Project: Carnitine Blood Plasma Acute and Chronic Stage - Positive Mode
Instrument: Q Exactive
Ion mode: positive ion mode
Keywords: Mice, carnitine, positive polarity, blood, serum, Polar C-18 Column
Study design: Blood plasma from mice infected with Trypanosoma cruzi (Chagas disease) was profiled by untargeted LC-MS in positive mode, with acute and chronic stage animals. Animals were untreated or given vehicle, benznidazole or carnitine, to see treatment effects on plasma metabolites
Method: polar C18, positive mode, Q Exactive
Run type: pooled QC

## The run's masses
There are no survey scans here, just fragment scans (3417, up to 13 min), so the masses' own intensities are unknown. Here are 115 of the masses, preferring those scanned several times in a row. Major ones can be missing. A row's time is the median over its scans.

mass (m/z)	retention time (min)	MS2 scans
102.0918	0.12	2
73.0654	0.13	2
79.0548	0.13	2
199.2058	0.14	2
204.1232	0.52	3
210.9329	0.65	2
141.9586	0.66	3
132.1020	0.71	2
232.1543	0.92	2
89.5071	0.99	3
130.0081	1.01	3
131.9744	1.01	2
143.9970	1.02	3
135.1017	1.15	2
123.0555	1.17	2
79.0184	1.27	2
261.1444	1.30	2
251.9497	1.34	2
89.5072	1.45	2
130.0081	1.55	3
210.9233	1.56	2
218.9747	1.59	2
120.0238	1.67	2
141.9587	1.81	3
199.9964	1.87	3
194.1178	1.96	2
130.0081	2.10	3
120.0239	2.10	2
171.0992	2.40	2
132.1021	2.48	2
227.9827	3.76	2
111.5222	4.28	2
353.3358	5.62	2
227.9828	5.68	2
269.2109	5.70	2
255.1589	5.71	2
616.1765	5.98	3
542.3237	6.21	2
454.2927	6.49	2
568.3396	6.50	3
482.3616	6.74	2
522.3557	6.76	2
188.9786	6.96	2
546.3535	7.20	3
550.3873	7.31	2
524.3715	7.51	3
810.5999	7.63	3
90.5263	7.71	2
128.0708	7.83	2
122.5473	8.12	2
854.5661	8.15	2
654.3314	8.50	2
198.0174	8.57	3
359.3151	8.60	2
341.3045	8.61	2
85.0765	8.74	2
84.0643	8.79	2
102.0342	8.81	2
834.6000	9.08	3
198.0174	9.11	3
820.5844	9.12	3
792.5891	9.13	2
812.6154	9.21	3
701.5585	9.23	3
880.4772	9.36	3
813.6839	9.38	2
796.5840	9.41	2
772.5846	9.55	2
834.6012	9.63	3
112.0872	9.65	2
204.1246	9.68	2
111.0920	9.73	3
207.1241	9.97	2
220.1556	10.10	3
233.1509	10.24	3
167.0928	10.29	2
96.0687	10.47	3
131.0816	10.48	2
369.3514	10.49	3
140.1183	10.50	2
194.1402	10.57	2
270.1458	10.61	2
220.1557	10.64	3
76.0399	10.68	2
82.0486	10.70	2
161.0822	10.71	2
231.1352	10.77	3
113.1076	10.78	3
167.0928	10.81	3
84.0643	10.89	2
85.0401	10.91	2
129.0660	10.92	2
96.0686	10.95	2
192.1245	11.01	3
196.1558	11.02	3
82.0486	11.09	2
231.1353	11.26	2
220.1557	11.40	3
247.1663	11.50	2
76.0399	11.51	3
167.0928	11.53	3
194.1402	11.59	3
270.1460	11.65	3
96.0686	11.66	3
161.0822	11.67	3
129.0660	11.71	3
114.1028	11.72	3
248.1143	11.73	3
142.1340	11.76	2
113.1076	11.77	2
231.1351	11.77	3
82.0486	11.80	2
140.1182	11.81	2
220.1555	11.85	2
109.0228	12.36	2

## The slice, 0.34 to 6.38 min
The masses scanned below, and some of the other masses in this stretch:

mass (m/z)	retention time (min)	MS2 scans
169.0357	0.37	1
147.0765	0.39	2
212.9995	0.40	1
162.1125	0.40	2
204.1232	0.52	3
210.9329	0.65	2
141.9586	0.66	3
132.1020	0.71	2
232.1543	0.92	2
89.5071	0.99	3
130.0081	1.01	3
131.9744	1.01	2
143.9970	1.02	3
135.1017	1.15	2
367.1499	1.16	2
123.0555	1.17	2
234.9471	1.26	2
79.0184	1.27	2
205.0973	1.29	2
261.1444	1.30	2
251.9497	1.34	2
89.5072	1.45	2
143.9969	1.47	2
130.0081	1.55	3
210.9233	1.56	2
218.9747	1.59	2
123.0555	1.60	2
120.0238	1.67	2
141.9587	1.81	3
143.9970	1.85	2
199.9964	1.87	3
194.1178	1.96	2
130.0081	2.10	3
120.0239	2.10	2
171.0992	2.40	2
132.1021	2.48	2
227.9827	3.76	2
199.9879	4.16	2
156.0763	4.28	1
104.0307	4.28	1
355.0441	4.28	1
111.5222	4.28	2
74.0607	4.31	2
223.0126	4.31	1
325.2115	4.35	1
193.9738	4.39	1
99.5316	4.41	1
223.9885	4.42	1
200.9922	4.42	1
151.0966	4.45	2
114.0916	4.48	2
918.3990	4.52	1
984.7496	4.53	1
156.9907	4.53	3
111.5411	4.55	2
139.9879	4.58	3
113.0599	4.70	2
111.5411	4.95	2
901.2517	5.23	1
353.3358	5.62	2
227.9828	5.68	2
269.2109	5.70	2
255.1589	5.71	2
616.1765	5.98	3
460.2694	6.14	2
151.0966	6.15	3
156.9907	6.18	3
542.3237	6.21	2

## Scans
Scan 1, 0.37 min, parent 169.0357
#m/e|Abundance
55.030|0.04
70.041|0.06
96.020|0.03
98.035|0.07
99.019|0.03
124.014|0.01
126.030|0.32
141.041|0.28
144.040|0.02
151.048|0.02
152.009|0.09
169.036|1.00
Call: Putatively Uric acid (C5H4N4O3, [M+H]+): O=c1[nH]c(=O)c2[nH]c(=O)[nH]c2[nH]1.
Peaks: 169.036 = C5H5N4O3+ precursor | 141.041 = C4H5N4O2+ | 126.030 = C4H4N3O2+ | 124.014 = C4H2N3O2+ | 99.019 = C3H3N2O2+ | 98.035 = C3H4N3O+ | 96.020 = C3H2N3O+ | 55.030 = C2H3N2+

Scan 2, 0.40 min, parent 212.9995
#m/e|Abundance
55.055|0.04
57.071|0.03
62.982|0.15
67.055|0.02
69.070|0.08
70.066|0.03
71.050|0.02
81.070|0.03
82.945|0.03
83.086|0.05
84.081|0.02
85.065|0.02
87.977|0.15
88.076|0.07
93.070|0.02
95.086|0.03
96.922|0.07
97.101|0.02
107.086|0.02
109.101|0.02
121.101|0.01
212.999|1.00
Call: Elutes with scan 1, and together they fit one molecule, C5H4N4O3, as [M+H]+ there and [M+2Na-H]+ here. From this scan alone: Unknown.

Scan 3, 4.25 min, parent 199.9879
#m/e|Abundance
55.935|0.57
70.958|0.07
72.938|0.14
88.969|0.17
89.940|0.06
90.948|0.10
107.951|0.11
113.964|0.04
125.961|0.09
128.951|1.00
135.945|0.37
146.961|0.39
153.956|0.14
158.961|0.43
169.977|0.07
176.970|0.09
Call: Reads as inorganic or metal-containing ion.

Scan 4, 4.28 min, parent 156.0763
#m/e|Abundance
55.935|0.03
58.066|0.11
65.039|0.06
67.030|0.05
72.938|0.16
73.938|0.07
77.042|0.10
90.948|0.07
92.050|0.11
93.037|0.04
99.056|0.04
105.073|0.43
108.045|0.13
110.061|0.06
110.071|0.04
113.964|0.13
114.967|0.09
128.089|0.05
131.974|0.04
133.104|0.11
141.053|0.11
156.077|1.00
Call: Best ion formula, uncertain: C6H10N3O2+. The call may need more than this one scan.

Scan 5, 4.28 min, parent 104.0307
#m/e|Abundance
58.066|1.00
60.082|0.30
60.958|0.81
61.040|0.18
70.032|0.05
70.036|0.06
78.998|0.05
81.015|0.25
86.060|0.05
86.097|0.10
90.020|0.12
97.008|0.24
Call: No annotation.

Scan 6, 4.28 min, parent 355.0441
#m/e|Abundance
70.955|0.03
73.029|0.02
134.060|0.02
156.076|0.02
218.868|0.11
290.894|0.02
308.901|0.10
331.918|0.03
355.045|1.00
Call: Reads as inorganic or metal-containing ion.

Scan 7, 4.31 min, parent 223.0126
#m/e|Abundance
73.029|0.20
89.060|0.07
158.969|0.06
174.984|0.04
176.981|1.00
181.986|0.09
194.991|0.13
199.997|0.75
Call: Small ions: 73.029 C3H5O2+.

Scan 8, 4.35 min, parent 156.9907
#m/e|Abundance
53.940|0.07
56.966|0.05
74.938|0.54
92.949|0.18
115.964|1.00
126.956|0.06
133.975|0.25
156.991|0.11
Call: Reads as inorganic or metal-containing ion.

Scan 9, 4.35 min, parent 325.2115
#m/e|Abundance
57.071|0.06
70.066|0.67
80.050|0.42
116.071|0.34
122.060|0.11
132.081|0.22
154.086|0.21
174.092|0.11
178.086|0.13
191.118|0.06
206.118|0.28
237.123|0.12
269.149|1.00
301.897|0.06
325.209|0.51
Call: Losses from the precursor: C4H8 to 269.149. Small ions: 132.081 C9H10N+, 122.060 C7H8NO+, 116.071 C5H10NO2+, 80.050 C5H6N+, 70.066 C4H8N+, 57.071 C4H9+. Often a marker: 70.066 (proline immonium); isomers are possible. Ranked ion formulas (unconfirmed): C17H29N2O4+, score 0.40.

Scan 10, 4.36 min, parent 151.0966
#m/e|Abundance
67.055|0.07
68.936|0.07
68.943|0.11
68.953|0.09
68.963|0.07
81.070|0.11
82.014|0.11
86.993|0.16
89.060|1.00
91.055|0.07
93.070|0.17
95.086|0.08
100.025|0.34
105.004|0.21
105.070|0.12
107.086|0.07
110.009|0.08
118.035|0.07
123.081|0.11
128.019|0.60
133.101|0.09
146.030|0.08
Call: [M+H]+ of C6H14O4, probably Triethylene glycol, OCCOCCOCCO. Much of the strong signal is not assigned to this ion.

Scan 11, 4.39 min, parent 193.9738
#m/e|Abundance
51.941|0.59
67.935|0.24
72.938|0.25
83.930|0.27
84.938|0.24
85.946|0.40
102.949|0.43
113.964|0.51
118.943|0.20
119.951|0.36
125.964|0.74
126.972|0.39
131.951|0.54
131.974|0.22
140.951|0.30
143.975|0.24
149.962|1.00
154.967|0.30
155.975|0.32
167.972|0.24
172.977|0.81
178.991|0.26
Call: Reads as inorganic or metal-containing ion.

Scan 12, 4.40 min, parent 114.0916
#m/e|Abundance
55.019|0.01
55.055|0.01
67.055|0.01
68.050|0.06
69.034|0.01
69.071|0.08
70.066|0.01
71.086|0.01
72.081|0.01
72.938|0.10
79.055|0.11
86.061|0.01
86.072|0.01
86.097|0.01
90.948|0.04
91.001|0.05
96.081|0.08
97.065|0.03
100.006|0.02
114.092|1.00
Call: Tentatively Caprolactam, OC1=NCCCCC1 (C6H11NO, [M+H]+).
Structure candidates, most likely first: 0.67 Caprolactam, OC1=NCCCCC1 as [M+H]+ | 0.04 Aminocaproic acid, NCCCCCC(=O)O as [M+H-H2O]+ | 0.29 something else
Peaks: 114.092 = C6H12NO+ precursor | 97.065 = C6H9O+ | 96.081 = C6H10N+ | 86.097 = C5H12N+ | 86.061 = C4H8NO+ | 79.055 = C6H7+ | 72.081 = C4H10N+ | 71.086 = C5H11+ | 70.066 = C4H8N+ | 69.071 = C5H9+ | 69.034 = C4H5O+ | 68.050 = C4H6N+ | 67.055 = C5H7+ | 55.055 = C4H7+ | 55.019 = C3H3O+

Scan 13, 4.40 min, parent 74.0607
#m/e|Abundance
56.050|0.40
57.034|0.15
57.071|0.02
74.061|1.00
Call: Best ion formula, uncertain: C3H8NO+.
Structure candidates for C3H7NO [M+H]+, most likely first: 0.15 2-aminoprop-2-en-1-ol, C=C(N)CO | 0.11 N-Methylacetamide, CNC(C)=O | 0.09 Propanamide, CCC(N)=O | 0.08 3-aminoprop-2-en-1-ol, NC=CCO | 0.07 Aminoacetone, CC(=O)CN | 0.50 something else
Peaks: 74.061 = C3H8NO+ precursor | 57.034 = C3H5O+ | 56.050 = C3H6N+

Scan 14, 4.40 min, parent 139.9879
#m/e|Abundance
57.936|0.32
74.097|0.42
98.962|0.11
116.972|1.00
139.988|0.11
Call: Reads as inorganic or metal-containing ion. A better scan would help confirm this.

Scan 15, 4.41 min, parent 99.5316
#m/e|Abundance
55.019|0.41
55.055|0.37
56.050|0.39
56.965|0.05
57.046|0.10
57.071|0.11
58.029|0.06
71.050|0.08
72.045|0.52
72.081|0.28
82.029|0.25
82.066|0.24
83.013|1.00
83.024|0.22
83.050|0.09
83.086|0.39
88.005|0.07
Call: Unassigned.

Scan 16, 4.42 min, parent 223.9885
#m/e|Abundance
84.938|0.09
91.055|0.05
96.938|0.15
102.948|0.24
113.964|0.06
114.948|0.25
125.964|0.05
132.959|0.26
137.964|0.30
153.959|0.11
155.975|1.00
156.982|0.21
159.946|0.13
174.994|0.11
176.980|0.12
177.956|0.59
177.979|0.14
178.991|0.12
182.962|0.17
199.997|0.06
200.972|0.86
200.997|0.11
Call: Reads as inorganic or metal-containing ion.

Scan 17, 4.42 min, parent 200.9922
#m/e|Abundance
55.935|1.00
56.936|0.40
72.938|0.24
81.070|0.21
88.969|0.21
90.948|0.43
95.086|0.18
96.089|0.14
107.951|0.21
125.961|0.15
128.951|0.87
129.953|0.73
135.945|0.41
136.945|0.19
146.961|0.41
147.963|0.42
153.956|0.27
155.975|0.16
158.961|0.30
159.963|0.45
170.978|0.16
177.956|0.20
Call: Reads as inorganic or metal-containing ion.

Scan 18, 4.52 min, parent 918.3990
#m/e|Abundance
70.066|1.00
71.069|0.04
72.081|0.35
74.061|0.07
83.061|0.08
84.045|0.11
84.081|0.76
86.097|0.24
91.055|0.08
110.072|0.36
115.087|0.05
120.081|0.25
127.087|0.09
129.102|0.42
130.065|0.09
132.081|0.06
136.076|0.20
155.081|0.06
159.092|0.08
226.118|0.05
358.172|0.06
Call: Small ions: 159.092 C10H11N2+, 132.081 C9H10N+, 130.065 C9H8N+, 127.087 C6H11N2O+, 120.081 C8H10N+, 115.087 C5H11N2O+, 110.072 C5H8N3+, 91.055 C7H7+, 86.097 C5H12N+, 84.081 C5H10N+, 84.045 C4H6NO+, 83.061 C4H7N2+, 74.061 C3H8NO+, 72.081 C4H10N+, 70.066 C4H8N+. Often a marker: 120.081 (phenylalanine immonium), 110.072 (histidine immonium), 86.097 (leucine or isoleucine immonium); isomers are possible.

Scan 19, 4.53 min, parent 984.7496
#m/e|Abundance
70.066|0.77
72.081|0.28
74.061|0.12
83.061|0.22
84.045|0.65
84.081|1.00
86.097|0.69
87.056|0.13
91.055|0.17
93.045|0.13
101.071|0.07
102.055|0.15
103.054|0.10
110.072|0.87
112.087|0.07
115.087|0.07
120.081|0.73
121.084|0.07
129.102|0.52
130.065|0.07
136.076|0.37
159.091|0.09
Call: Small ions: 136.076 C8H10NO+, 130.065 C9H8N+, 120.081 C8H10N+, 115.087 C5H11N2O+, 112.087 C5H10N3+, 110.072 C5H8N3+, 103.054 C8H7+, 102.055 C4H8NO2+, 101.071 C4H9N2O+, 93.045 C5H5N2+, 91.055 C7H7+, 87.056 C3H7N2O+, 86.097 C5H12N+, 84.081 C5H10N+, 84.045 C4H6NO+, 83.061 C4H7N2+, 74.061 C3H8NO+, 72.081 C4H10N+, 70.066 C4H8N+. Often a marker: 136.076 (tyrosine immonium), 120.081 (phenylalanine immonium), 110.072 (histidine immonium); isomers are possible.

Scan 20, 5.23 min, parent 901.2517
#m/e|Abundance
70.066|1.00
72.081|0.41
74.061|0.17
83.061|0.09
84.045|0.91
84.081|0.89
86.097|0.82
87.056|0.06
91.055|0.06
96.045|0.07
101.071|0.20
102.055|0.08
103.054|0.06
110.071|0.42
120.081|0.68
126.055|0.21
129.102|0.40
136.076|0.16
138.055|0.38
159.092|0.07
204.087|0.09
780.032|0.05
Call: Small ions: 159.092 C10H11N2+, 138.055 C7H8NO2+, 136.076 C8H10NO+, 126.055 C6H8NO2+, 120.081 C8H10N+, 110.071 C5H8N3+, 103.054 C8H7+, 102.055 C4H8NO2+, 101.071 C4H9N2O+, 96.045 C5H6NO+, 91.055 C7H7+, 87.056 C3H7N2O+, 86.097 C5H12N+, 84.081 C5H10N+, 84.045 C4H6NO+, 83.061 C4H7N2+, 74.061 C3H8NO+, 72.081 C4H10N+, 70.066 C4H8N+. Often a marker: 136.076 (tyrosine immonium), 120.081 (phenylalanine immonium), 110.071 (histidine immonium); isomers are possible.

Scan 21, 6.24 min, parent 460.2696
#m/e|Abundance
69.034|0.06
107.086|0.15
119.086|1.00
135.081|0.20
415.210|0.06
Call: Ranked ion formulas (unconfirmed): C26H38NO6+, score 0.88. If C26H38NO6+: fragment formulas: 135.081 C9H11O+, 119.086 C9H11+, 107.086 C8H11+, 69.034 C4H5O+. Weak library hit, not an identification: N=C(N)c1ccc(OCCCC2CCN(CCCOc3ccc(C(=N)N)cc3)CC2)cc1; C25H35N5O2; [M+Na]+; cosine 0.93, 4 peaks.

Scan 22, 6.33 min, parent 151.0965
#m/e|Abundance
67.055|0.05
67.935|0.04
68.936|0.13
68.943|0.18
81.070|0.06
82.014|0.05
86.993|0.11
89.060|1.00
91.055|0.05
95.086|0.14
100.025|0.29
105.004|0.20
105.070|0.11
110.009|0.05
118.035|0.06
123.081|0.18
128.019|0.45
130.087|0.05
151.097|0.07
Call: [M+H]+ of C6H14O4, probably Triethylene glycol, OCCOCCOCCO. Much of the strong signal is not assigned to this ion.

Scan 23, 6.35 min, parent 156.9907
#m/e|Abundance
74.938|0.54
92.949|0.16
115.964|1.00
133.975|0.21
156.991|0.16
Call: Reads as inorganic or metal-containing ion.

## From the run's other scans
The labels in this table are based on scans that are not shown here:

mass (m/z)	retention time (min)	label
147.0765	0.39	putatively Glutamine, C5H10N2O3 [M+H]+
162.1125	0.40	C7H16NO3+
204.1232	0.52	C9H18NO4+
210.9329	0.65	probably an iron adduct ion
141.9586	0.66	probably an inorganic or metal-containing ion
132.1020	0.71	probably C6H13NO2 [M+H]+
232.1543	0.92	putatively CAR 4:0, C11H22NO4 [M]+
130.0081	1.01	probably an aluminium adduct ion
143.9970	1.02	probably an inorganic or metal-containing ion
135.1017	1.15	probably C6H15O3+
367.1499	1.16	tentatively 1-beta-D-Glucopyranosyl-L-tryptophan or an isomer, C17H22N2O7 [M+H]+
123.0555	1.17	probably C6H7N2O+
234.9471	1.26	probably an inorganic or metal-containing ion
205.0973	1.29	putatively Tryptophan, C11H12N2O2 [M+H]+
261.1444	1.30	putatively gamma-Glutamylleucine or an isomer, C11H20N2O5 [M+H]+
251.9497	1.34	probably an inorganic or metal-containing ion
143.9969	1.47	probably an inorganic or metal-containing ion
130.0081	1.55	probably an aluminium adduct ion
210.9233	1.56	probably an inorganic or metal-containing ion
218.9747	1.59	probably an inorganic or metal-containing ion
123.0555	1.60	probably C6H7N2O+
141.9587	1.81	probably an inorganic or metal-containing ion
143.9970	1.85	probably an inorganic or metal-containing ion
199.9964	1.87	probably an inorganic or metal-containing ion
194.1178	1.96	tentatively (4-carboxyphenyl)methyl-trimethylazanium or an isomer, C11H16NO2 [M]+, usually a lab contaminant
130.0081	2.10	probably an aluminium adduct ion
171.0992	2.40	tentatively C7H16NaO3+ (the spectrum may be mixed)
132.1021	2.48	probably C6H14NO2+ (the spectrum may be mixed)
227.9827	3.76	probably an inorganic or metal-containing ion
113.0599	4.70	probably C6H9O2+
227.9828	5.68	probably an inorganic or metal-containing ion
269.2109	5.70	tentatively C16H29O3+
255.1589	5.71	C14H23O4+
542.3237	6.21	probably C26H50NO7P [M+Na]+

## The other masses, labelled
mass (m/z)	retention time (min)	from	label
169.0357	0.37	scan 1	putatively Uric acid, C5H4N4O3 [M+H]+
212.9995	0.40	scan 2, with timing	probably [M+2Na-H]+ of the molecule that gives 169.0357 (putatively Uric acid)
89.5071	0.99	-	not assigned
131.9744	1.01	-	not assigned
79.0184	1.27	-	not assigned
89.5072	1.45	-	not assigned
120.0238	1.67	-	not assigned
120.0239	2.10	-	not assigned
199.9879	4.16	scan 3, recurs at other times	probably an inorganic or metal-containing ion (perhaps background, or a peak's tail)
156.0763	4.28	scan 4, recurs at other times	tentatively C6H10N3O2+ (perhaps background, or a peak's tail)
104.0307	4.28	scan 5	not assigned
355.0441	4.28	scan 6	probably an inorganic or metal-containing ion
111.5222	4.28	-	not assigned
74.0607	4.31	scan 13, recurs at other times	tentatively C3H8NO+ (perhaps background, or a peak's tail)
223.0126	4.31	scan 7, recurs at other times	not assigned (perhaps background, or a peak's tail)
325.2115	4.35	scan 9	not assigned
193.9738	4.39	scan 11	probably an inorganic or metal-containing ion
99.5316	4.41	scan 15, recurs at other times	not assigned (perhaps background, or a peak's tail)
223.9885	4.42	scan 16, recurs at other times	probably an inorganic or metal-containing ion (perhaps background, or a peak's tail)
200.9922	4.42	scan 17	probably an inorganic or metal-containing ion
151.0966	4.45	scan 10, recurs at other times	likely Triethylene glycol, C6H14O4 [M+H]+ (the spectrum may be mixed), usually a lab contaminant (perhaps background, or a peak's tail)
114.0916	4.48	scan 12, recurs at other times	tentatively Caprolactam, C6H11NO [M+H]+, usually a lab contaminant (perhaps background, or a peak's tail)
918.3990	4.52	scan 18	not assigned
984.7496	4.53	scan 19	not assigned
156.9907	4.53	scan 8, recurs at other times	probably an inorganic or metal-containing ion (perhaps background, or a peak's tail)
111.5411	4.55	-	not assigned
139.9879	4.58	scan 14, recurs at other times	probably an inorganic or metal-containing ion (perhaps background, or a peak's tail)
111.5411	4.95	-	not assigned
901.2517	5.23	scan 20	not assigned
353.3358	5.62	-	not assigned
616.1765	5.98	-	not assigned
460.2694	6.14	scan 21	not assigned
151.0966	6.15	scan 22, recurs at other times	likely Triethylene glycol, C6H14O4 [M+H]+ (the spectrum may be mixed), usually a lab contaminant (perhaps background, or a peak's tail)
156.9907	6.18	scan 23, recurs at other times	probably an inorganic or metal-containing ion (perhaps background, or a peak's tail)

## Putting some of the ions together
- At 0.37 min, 2 masses probably come from one molecule, putatively Uric acid (C5H4N4O3): 169.0357 [M+H]+ and 212.9995 [M+2Na-H]+.